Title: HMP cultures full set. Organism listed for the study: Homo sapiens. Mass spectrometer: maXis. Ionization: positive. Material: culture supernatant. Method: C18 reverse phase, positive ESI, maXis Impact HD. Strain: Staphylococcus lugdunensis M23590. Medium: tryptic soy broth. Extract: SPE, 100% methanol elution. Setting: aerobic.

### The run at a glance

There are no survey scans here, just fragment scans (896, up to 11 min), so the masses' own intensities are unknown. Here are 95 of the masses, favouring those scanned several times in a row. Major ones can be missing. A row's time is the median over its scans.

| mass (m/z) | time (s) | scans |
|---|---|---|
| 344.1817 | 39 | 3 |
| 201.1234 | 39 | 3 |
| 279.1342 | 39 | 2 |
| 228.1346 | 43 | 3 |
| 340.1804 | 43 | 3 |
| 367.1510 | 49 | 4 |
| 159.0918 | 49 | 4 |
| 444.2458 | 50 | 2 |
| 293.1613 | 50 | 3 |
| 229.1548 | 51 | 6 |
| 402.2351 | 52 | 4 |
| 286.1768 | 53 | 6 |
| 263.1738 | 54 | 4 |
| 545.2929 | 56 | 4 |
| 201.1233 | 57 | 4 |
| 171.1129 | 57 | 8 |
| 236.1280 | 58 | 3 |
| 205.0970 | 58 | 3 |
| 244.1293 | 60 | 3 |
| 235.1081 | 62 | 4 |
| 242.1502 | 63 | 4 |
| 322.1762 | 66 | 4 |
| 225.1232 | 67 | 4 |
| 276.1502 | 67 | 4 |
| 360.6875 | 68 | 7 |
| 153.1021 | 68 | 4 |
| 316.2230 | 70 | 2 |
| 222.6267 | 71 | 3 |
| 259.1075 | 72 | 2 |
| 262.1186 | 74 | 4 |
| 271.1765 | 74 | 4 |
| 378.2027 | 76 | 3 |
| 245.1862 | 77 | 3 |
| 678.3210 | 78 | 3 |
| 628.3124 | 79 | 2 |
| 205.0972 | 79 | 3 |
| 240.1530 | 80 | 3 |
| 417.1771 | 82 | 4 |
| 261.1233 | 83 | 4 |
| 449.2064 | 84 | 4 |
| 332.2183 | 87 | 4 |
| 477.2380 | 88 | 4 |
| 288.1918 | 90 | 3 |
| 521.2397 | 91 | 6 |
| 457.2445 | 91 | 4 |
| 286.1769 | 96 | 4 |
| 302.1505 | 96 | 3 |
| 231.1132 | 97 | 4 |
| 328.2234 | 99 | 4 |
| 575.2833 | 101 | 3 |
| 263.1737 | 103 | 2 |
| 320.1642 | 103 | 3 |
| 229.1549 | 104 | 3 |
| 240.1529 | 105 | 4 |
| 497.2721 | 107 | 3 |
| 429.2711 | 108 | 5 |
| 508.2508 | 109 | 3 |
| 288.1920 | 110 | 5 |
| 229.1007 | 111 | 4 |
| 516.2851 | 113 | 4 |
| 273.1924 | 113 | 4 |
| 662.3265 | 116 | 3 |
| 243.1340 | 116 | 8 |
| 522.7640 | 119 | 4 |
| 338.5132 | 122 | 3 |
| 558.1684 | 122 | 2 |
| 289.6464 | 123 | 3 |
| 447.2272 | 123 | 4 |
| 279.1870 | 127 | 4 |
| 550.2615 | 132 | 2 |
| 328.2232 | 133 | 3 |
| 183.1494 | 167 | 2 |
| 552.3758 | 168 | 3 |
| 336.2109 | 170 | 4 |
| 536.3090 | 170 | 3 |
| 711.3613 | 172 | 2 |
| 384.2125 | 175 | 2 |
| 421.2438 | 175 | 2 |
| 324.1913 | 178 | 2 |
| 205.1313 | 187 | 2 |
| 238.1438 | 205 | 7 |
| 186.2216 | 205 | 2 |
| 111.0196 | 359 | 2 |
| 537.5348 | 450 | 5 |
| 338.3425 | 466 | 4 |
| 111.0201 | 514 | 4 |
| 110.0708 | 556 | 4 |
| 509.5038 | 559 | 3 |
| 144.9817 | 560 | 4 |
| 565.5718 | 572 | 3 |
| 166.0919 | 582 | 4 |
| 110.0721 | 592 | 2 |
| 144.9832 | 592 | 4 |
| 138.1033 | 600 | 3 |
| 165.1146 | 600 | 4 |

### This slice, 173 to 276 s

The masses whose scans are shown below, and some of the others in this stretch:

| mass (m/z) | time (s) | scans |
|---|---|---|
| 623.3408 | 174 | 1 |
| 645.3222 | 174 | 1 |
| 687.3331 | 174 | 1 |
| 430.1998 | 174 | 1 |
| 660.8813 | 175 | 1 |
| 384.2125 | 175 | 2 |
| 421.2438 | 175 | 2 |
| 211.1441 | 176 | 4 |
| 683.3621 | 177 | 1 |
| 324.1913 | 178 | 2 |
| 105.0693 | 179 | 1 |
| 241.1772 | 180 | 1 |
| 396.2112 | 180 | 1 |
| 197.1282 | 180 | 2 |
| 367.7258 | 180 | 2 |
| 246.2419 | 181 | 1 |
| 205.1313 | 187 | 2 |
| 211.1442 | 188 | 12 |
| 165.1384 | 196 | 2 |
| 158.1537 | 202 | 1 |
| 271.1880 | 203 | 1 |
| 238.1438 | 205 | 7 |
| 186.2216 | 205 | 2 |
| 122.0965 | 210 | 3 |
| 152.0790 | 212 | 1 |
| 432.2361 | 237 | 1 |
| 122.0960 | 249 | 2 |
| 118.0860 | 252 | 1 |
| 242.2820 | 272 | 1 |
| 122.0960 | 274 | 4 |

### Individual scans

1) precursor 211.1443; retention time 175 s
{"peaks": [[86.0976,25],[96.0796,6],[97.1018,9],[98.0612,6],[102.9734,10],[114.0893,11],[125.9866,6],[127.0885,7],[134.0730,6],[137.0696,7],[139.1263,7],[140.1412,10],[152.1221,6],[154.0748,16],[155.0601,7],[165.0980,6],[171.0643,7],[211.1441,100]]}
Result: Composition C11H19N2O2+; not identified further. A better scan would help confirm this.

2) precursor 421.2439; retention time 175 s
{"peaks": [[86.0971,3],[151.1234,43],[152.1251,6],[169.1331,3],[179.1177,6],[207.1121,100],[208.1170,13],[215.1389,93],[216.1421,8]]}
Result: C21H33N4O5+; most likely C21H32N4O5 as [M+H]+. No structure assigned. (p = 0.84). Class: Carboxylic acids and derivatives.
Peak assignments:
- 151.1234 C9H15N2+
- 179.1177 C10H15N2O+
- 207.1121 C11H15N2O2+
- 215.1389 C10H19N2O3+

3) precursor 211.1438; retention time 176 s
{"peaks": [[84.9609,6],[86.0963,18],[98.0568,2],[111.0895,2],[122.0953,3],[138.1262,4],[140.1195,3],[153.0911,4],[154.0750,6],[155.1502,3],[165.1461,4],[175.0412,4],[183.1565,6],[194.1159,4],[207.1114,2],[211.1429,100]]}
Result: C11H19N2O2+; most likely C11H18N2O2 as [M+H]+. No structure assigned.

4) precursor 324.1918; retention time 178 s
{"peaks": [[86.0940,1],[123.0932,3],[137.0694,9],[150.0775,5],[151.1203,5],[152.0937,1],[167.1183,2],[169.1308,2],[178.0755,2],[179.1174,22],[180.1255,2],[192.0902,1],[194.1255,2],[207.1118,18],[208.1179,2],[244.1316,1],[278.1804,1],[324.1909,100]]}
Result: C16H26N3O4+; most likely C16H25N3O4 as [M+H]+. No structure assigned. (p = 0.95). Class: Carboxylic acids and derivatives.
Peak assignments:
- 137.0694 C7H9N2O+
- 150.0775 C8H10N2O+•
- 167.1183 C9H15N2O+
- 179.1174 C10H15N2O+
- 180.1255 C10H16N2O+•
- 207.1118 C11H15N2O2+
- 244.1316 C15H18NO2+
- 324.1909 C16H26N3O4+ (precursor)

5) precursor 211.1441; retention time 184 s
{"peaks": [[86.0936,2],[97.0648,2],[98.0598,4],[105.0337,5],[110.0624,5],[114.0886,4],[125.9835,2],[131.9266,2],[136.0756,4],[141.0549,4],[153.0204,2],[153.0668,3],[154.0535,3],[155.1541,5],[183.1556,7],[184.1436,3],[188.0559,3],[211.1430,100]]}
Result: Best ion formula, uncertain: C11H19N2O2+.

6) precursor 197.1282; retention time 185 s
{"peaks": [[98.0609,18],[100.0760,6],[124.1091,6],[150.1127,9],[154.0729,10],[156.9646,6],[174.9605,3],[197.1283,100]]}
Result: C10H17N2O2+; most likely C10H16N2O2 as [M+H]+. No structure assigned. (p = 0.89).
Peak assignments:
- 98.0609 C5H8NO+
- 100.0760 C5H10NO+
- 154.0729 C7H10N2O2+•
- 197.1283 C10H17N2O2+ (precursor)
Chance of each structure for C10H16N2O2 [M+H]+:
- CCCC1NC(=O)C2CCCN2C1=O, p=16%
- Akodionine, CC(C)C1NC(=O)N2C(=O)CCCC12, p=6%
- none of these, p=78%

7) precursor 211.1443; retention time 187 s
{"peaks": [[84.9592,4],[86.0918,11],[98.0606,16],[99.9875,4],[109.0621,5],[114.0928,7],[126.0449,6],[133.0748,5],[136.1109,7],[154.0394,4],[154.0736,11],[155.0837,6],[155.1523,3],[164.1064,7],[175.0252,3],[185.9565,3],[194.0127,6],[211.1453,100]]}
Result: [M+H]+ of C11H18N2O2; a weak lead is Cyclo(proline-leucine), CC(C)CC1NC(=O)C2CCCN2C1=O or something close to it.

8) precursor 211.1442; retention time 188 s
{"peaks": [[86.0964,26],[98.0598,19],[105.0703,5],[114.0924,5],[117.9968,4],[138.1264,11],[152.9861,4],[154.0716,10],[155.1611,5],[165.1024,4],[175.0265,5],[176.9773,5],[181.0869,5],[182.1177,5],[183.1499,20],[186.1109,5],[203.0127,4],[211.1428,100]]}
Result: [M+H]+ of C11H18N2O2; a weak lead is Cyclo(proline-leucine), CC(C)CC1NC(=O)C2CCCN2C1=O or something close to it. (p = 0.67). Class: Carboxylic acids and derivatives.
Peak assignments:
- 86.0964 C5H12N+
- 98.0598 C5H8NO+
- 105.0703 C8H9+
- 138.1264 C9H16N+
- 165.1024 C9H13N2O+
- 182.1177 C10H16NO2+
- 183.1499 C10H19N2O+
- 211.1428 C11H19N2O2+ (precursor)
Chance of each structure for C11H18N2O2 [M+H]+:
- Cyclo(proline-leucine), CC(C)CC1NC(=O)C2CCCN2C1=O, p=44%
- none of these, p=56%

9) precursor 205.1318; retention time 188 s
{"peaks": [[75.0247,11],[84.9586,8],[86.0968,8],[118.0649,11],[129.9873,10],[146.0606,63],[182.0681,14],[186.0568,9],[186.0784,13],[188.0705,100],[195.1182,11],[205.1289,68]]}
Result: Small ions: 118.0649 C8H8N+, 86.0968 C5H12N+.

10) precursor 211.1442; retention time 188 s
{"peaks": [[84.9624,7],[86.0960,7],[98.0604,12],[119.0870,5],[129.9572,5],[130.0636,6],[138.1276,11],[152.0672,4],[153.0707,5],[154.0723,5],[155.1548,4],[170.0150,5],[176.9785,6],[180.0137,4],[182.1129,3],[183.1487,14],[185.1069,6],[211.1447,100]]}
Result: [M+H]+ of C11H18N2O2; a weak lead is Cyclo(proline-leucine), CC(C)CC1NC(=O)C2CCCN2C1=O or something close to it. (p = 0.61). Class: Carboxylic acids and derivatives.
Peak assignments:
- 86.0960 C5H12N+
- 98.0604 C5H8NO+
- 130.0636 C9H8N+
- 138.1276 C9H16N+
- 154.0723 C7H10N2O2+•
- 155.1548 C9H19N2+
- 183.1487 C10H19N2O+
- 211.1447 C11H19N2O2+ (precursor)
Chance of each structure for C11H18N2O2 [M+H]+:
- Cyclo(proline-leucine), CC(C)CC1NC(=O)C2CCCN2C1=O, p=44%
- CCCCC1NC(=O)C2CCCN2C1=O, p=6%
- none of these, p=50%

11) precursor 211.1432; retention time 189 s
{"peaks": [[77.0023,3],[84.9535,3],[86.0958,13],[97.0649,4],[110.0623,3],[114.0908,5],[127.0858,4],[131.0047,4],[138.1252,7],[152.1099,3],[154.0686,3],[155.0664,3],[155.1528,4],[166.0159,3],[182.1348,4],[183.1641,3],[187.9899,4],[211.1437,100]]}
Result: [M+H]+ of C11H18N2O2; a weak lead is Cyclo(proline-leucine), CC(C)CC1NC(=O)C2CCCN2C1=O or something close to it.

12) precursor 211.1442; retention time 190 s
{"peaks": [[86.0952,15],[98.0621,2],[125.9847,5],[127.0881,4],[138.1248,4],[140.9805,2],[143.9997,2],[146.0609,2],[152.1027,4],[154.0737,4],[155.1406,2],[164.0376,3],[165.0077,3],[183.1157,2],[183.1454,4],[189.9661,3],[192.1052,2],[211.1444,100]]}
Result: C11H19N2O2+; most likely C11H18N2O2 as [M+H]+. No structure assigned.

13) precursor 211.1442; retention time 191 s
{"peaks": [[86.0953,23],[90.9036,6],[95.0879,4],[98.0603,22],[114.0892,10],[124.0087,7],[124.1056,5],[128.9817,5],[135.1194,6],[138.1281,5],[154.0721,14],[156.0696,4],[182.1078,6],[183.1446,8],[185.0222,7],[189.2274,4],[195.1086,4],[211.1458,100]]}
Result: Ranked ion formulas (unconfirmed): C11H19N2O2+, score 0.13. Small ions: 138.1281 C9H16N+, 98.0603 C5H8NO+, 86.0953 C5H12N+.

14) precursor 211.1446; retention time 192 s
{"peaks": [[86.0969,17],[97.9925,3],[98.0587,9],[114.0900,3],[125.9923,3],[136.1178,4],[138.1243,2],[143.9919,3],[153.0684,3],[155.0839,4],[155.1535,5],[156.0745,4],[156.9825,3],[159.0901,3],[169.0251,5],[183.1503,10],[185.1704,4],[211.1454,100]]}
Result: Neutral losses: CO to 183.1503. Small ions: 155.1535 C9H19N2+, 86.0969 C5H12N+.

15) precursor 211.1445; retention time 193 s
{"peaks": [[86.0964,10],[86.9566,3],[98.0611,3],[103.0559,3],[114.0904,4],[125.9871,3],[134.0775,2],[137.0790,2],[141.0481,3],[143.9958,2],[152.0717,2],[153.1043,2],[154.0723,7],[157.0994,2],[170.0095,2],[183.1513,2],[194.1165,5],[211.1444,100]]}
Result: [M+H]+ of C11H18N2O2; a weak lead is Cyclo(proline-leucine), CC(C)CC1NC(=O)C2CCCN2C1=O or something close to it.

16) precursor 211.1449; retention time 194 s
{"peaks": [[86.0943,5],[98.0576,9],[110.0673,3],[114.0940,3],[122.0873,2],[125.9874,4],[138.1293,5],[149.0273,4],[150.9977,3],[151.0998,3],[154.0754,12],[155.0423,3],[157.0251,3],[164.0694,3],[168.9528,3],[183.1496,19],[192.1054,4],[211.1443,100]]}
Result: [M+H]+ of C11H18N2O2; a weak lead is Cyclo(proline-leucine), CC(C)CC1NC(=O)C2CCCN2C1=O or something close to it.

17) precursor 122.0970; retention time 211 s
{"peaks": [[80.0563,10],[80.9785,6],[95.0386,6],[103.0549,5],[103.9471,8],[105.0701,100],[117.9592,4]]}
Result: Composition C8H12N+; not identified further. (p = 0.99).
Peak assignments:
- 105.0701 C8H9+

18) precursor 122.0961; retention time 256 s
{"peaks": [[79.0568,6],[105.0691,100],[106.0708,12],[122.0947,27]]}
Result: Composition C8H12N+; not identified further. (p = 1.00). Class: Benzene and substituted derivatives.
Peak assignments:
- 105.0691 C8H9+
- 122.0947 C8H12N+ (precursor)

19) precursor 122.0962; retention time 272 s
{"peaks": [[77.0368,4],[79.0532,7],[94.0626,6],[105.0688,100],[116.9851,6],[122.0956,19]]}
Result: Composition C8H12N+; not identified further. (p = 1.00).
Peak assignments:
- 79.0532 C6H7+
- 105.0688 C8H9+
- 122.0956 C8H12N+ (precursor)

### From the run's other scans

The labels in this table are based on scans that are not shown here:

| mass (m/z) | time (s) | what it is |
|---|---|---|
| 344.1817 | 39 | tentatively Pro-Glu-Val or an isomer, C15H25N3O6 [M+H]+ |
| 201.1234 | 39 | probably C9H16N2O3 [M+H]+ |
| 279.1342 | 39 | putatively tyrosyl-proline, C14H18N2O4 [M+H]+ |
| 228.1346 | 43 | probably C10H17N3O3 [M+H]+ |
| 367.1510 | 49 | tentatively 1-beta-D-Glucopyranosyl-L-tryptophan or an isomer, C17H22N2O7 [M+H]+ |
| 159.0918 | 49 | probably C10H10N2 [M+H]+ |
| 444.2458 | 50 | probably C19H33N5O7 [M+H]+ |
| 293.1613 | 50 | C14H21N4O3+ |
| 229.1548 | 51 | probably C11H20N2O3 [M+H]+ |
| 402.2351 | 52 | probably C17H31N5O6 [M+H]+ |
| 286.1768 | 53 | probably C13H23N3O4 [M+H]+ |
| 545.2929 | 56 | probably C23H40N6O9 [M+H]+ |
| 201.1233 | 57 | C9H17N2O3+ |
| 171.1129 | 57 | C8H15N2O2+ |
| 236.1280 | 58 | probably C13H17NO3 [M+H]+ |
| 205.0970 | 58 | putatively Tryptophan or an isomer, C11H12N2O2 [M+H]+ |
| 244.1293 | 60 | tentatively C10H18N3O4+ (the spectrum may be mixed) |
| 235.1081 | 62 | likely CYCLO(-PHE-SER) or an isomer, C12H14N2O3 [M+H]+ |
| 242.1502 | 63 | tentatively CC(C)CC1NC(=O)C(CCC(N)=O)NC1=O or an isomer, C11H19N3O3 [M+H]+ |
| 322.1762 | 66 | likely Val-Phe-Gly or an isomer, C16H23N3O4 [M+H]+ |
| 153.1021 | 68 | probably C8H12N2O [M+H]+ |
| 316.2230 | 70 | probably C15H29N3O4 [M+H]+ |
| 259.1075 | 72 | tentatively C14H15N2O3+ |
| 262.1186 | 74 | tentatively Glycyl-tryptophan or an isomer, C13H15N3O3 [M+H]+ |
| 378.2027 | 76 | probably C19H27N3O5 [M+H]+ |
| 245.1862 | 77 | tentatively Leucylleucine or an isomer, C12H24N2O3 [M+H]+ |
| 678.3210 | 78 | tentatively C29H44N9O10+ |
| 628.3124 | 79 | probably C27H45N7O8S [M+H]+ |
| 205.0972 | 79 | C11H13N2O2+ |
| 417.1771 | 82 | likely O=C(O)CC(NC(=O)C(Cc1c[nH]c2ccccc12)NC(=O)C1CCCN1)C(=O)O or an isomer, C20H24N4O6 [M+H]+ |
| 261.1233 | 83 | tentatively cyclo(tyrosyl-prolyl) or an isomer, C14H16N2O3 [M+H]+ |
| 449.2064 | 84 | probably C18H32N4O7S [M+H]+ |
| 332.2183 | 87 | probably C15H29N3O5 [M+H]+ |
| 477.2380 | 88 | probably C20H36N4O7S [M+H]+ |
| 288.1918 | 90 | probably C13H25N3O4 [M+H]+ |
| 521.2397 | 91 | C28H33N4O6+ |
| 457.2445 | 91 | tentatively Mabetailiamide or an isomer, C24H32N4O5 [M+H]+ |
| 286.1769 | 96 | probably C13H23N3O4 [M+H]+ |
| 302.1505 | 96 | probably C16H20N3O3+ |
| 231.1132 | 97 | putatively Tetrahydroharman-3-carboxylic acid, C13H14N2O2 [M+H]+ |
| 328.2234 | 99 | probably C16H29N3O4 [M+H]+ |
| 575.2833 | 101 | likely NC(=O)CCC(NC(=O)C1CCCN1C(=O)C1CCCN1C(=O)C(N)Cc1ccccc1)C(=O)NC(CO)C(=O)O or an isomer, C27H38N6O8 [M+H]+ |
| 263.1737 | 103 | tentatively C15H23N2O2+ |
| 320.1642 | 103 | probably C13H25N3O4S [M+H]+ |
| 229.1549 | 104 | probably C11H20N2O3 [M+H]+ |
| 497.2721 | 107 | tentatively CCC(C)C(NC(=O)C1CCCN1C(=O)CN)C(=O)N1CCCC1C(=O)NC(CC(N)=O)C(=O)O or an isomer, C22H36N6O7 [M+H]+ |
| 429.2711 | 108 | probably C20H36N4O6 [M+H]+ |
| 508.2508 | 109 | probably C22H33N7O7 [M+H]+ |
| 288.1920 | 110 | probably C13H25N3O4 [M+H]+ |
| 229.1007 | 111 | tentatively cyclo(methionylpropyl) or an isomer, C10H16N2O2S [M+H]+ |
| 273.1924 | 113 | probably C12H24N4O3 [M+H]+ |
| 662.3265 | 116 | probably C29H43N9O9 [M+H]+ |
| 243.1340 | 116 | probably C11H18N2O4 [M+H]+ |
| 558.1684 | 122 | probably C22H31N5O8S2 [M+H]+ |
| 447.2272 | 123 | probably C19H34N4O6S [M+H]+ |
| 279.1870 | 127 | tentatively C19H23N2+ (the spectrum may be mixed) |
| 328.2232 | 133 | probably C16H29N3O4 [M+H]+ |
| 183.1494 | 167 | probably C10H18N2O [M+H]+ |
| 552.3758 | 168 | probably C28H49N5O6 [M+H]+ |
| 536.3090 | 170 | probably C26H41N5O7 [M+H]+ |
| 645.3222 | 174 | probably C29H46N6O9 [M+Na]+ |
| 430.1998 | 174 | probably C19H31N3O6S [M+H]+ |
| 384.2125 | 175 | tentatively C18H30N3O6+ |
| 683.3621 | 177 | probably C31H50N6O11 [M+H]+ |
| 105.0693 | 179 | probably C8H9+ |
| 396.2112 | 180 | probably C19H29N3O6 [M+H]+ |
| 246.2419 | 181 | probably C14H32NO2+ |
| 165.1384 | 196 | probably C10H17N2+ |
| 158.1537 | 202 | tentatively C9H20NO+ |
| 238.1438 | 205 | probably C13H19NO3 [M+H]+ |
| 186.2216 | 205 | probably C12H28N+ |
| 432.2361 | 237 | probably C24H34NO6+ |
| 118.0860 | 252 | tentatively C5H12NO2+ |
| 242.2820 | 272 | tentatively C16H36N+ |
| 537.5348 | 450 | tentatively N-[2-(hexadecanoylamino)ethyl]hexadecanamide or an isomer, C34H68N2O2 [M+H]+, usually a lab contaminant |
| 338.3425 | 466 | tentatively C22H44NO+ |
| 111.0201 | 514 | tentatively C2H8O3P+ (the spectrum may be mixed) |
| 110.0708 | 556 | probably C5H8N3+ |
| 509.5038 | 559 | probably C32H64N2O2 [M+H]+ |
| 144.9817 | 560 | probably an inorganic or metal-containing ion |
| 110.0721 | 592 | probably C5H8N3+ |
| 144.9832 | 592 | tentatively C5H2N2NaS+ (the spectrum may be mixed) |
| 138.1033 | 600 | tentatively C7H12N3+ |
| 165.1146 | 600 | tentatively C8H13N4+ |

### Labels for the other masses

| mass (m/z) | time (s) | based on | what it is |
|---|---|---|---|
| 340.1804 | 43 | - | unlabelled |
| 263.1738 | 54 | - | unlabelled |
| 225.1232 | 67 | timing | probably [M+H-NH3]+ of the molecule that gives 242.1502 (tentatively CC(C)CC1NC(=O)C(CCC(N)=O)NC1=O or an isomer) |
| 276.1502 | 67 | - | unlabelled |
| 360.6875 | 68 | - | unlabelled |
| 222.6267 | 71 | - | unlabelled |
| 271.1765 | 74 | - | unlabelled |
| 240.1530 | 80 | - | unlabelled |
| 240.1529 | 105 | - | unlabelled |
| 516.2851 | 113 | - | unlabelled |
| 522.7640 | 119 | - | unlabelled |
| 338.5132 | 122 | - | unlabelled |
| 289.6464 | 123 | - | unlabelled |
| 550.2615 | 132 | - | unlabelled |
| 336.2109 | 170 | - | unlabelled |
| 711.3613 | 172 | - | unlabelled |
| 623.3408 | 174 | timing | probably [M+H]+ of the molecule that gives 645.3222 (C29H46N6O9) |
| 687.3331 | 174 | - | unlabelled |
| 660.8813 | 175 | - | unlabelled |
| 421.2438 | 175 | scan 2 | probably C21H32N4O5 [M+H]+ |
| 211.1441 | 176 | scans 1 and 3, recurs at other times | probably C11H18N2O2 [M+H]+ (perhaps background, or a peak's tail) |
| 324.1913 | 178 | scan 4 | probably C16H25N3O4 [M+H]+ |
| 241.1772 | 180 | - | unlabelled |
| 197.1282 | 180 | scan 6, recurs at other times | probably C10H16N2O2 [M+H]+ (perhaps background, or a peak's tail) |
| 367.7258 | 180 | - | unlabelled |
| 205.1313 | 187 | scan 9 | unlabelled |
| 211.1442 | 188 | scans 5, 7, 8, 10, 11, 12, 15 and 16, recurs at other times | tentatively Cyclo(proline-leucine) or an isomer, C11H18N2O2 [M+H]+ (perhaps background, or a peak's tail) |
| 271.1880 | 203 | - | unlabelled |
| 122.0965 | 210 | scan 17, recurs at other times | C8H12N+ (perhaps background, or a peak's tail) |
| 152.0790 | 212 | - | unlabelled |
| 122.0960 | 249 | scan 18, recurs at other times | C8H12N+ (perhaps background, or a peak's tail) |
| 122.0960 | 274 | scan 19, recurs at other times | C8H12N+ (perhaps background, or a peak's tail) |
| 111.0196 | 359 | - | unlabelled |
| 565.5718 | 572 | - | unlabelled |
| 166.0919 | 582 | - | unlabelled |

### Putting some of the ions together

- At 63 s, 2 masses probably come from one molecule, tentatively CC(C)CC1NC(=O)C(CCC(N)=O)NC1=O or an isomer (C11H19N3O3): 242.1502 [M+H]+ and 225.1232 [M+H-NH3]+.
- At 174 s, 2 masses probably come from one molecule, C29H46N6O9: 645.3222 [M+Na]+ and 623.3408 [M+H]+.